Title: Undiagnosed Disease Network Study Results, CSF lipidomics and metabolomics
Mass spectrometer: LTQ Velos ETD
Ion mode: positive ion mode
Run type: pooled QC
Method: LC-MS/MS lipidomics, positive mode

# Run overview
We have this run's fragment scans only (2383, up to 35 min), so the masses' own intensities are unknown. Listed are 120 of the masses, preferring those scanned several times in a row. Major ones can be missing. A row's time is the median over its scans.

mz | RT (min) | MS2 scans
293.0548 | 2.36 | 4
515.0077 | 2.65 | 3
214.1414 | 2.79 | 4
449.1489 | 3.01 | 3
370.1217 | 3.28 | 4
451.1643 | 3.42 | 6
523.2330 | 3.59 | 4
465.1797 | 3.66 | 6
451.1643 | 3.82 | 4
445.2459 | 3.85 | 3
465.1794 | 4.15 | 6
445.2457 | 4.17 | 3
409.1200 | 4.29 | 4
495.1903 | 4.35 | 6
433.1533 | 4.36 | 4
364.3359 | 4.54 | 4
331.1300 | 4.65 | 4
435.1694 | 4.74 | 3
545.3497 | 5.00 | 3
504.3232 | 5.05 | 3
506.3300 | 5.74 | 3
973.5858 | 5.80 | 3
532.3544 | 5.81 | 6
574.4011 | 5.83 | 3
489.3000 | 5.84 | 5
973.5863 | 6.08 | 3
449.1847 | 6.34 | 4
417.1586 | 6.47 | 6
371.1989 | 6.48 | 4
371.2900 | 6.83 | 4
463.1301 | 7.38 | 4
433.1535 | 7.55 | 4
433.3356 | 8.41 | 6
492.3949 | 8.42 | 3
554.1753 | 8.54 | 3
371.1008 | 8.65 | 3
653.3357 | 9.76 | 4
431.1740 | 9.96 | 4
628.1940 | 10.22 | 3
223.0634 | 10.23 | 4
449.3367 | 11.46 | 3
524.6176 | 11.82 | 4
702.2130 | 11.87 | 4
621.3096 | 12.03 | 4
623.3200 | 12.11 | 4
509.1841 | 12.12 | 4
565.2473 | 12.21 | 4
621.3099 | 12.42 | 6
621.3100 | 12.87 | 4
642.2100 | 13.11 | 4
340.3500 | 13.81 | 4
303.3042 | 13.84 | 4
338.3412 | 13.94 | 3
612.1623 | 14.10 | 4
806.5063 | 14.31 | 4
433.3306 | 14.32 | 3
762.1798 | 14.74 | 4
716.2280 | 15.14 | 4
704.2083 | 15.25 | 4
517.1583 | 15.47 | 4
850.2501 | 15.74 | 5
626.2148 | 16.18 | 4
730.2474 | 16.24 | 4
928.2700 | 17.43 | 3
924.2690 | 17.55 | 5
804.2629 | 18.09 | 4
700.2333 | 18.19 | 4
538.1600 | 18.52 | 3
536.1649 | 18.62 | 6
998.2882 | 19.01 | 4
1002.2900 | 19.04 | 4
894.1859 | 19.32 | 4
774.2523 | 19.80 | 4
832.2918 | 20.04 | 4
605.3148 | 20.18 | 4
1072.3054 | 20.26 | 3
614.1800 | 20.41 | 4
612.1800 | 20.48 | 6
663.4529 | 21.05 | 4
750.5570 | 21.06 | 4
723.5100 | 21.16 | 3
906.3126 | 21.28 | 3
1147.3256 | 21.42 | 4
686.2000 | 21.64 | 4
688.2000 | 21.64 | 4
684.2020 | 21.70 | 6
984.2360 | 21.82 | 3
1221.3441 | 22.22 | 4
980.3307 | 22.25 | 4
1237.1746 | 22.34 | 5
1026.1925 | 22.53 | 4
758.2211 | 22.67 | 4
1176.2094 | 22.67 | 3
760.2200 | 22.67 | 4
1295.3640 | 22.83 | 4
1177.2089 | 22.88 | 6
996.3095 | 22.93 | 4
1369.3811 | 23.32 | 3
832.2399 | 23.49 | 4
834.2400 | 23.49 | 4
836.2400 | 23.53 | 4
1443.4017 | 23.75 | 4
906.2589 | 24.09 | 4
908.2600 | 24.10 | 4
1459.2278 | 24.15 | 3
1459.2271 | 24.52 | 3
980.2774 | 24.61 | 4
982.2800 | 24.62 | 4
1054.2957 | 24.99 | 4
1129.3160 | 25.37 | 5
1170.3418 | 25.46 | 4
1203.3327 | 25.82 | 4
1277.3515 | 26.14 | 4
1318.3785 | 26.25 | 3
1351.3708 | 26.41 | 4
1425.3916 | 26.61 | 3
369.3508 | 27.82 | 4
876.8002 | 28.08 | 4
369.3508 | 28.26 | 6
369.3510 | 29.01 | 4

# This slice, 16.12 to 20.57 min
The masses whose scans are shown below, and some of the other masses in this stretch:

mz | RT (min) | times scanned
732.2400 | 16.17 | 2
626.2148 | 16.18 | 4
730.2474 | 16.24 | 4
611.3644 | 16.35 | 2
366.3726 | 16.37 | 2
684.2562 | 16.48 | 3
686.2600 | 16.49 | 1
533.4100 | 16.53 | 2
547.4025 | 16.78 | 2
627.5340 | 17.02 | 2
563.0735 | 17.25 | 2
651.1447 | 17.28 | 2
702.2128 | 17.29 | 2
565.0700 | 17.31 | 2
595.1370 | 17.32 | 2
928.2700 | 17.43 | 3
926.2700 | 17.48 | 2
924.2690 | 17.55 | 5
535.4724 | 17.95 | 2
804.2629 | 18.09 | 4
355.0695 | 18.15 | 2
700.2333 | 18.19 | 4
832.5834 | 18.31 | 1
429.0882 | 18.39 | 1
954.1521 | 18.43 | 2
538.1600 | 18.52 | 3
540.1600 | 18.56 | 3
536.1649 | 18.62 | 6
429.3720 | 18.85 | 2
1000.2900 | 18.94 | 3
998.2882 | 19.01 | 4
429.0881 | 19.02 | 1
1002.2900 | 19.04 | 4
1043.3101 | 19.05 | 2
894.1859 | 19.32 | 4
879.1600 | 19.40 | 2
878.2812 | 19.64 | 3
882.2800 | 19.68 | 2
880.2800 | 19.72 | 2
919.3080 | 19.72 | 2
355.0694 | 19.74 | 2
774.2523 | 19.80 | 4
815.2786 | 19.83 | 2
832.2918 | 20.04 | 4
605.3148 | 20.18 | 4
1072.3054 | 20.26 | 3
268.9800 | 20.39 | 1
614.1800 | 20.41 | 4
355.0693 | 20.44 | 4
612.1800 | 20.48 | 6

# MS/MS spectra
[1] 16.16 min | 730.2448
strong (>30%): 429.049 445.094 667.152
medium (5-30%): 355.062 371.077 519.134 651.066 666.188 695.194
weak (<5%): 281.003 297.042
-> Reads as siloxane background ion. This scan alone may not settle the call.

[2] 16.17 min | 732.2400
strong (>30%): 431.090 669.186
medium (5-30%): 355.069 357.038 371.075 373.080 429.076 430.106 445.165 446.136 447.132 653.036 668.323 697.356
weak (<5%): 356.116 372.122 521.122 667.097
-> Reads as siloxane background ion. This scan alone may not settle the call.

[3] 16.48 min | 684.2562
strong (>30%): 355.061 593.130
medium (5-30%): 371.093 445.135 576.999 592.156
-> Ion formula probably C24H46NO21+. This scan alone may not settle the call. Some main peaks are unassigned, so the spectrum may be mixed.

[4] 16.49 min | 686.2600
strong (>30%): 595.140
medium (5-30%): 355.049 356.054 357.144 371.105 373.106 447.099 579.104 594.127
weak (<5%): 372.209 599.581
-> Reads as siloxane background ion. This scan alone may not settle the call.

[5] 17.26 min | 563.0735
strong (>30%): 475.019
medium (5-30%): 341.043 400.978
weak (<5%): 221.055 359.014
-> Reads as siloxane background ion. This scan alone may not settle the call.

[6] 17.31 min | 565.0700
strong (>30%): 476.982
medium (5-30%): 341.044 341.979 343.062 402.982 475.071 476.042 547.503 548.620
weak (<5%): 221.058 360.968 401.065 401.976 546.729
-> Reads as siloxane background ion. This scan alone may not settle the call.

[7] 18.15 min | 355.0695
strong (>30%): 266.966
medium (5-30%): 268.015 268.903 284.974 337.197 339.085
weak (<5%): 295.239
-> Reads as siloxane background ion. This scan alone may not settle the call.

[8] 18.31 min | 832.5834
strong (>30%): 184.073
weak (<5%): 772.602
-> Lipid: PC 40:7 (C48H82NO8P, [M+H]+).
Annotated peaks:
  184.073 C5H15NO4P+

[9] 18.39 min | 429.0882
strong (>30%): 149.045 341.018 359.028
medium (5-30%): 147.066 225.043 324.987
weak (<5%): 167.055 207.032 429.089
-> Reads as siloxane background ion.

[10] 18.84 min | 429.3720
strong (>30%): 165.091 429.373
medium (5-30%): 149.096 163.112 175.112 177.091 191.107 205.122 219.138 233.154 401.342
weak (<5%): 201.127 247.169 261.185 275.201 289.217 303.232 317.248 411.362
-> Composition C29H49O2+; not identified further. Likely class: Prenol lipids.
Annotated peaks:
  149.096 C10H13O+
  163.112 C11H15O+
  165.091 C10H13O2+
  175.112 C12H15O+
  177.091 C11H13O2+
  191.107 C12H15O2+
  205.122 C13H17O2+
  219.138 C14H19O2+
  233.154 C15H21O2+ (C14H28 lost)
  247.169 C16H23O2+ (C13H26 lost)
  275.201 C18H27O2+ (C11H22 lost)
  303.232 C20H31O2+ (C9H18 lost)
  401.342 C27H45O2+ (C2H4 lost)
  429.373 C29H49O2+ (precursor)
Chance of each structure for C29H48O2 [M+H]+:
  Cc1c(C)c2c(c(C)c1O)C=CC(C)(CCCC(C)CCCC(C)CCCC(C)C)O2, p=27%
  C=C(C)C(CCC(C)CCCC(C)C)CCC1(C)CCc2c(C)c(O)c(C)c(C)c2O1, p=4%
  none of these, p=69%

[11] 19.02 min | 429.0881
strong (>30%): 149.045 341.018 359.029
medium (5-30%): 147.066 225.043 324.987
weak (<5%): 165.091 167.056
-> Reads as siloxane background ion.

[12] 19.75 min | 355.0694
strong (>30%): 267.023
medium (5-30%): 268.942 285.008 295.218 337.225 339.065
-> Reads as siloxane background ion. This scan alone may not settle the call.

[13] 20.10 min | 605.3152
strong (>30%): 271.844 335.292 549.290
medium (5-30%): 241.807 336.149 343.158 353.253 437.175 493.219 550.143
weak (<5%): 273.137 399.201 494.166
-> Composition C33H51O6P2+; not identified further. This scan alone may not settle the call.

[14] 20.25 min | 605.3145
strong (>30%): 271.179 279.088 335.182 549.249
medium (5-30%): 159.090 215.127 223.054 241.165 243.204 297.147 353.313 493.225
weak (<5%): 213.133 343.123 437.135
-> Composition C33H51O6P2+; not identified further. This scan alone may not settle the call.

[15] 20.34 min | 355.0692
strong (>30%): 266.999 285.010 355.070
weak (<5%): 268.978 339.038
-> Reads as siloxane background ion.

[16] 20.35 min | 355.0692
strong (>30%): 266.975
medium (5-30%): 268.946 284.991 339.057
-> Reads as inorganic or metal-containing ion.

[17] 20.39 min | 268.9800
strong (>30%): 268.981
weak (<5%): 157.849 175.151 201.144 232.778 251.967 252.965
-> Reads as inorganic or metal-containing ion. This scan alone may not settle the call.

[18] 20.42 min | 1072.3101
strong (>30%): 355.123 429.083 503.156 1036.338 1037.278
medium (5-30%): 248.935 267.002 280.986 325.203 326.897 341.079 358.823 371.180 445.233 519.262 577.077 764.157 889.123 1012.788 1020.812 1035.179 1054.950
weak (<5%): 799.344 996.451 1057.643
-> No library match. No confident formula. Losses from the precursor: H2O + NH3 to 1037.278, HCl to 1036.338.

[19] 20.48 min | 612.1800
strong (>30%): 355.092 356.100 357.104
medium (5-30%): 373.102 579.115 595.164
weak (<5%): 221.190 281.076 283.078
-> Reads as siloxane background ion. This scan alone may not settle the call.

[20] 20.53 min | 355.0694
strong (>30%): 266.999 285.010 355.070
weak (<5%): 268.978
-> Reads as siloxane background ion.

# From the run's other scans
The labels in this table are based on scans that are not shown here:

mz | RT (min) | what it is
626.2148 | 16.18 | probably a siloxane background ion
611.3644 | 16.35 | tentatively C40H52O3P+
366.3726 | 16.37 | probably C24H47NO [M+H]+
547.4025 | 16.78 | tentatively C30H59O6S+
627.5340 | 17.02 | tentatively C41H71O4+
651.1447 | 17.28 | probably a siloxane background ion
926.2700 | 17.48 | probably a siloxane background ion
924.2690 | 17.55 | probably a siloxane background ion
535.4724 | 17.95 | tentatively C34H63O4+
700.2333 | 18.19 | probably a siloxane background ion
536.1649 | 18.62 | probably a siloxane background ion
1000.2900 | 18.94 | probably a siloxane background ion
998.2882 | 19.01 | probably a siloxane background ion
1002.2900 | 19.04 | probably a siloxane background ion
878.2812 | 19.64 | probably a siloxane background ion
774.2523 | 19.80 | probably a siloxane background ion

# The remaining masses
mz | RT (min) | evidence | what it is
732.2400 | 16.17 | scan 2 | probably a siloxane background ion
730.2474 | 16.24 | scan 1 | probably a siloxane background ion
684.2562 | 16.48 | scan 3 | tentatively C24H46NO21+ (the spectrum may be mixed)
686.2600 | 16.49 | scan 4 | probably a siloxane background ion
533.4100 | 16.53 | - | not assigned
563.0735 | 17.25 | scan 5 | probably a siloxane background ion
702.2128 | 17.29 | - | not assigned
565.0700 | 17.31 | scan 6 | probably a siloxane background ion
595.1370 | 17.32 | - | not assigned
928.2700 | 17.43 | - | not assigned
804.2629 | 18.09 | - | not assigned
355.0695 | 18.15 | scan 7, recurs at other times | probably a siloxane background ion (perhaps background, or a peak's tail)
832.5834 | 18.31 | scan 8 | PC 40:7, C48H82NO8P [M+H]+
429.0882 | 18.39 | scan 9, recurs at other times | probably a siloxane background ion (perhaps background, or a peak's tail)
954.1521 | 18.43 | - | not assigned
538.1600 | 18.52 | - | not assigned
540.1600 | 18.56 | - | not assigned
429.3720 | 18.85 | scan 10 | C29H49O2+
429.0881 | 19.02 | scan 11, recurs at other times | probably a siloxane background ion (perhaps background, or a peak's tail)
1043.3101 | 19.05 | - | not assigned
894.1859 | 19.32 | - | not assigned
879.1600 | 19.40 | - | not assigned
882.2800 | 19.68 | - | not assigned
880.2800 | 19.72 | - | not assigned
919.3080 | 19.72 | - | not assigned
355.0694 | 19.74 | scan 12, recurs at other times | probably a siloxane background ion (perhaps background, or a peak's tail)
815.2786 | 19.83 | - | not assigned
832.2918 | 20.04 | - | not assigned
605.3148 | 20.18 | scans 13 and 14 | probably C33H51O6P2+
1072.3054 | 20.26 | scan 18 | not assigned
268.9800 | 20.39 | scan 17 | probably an inorganic or metal-containing ion
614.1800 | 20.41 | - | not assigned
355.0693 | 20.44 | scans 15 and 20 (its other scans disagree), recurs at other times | probably a siloxane background ion (perhaps background, or a peak's tail)
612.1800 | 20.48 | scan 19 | probably a siloxane background ion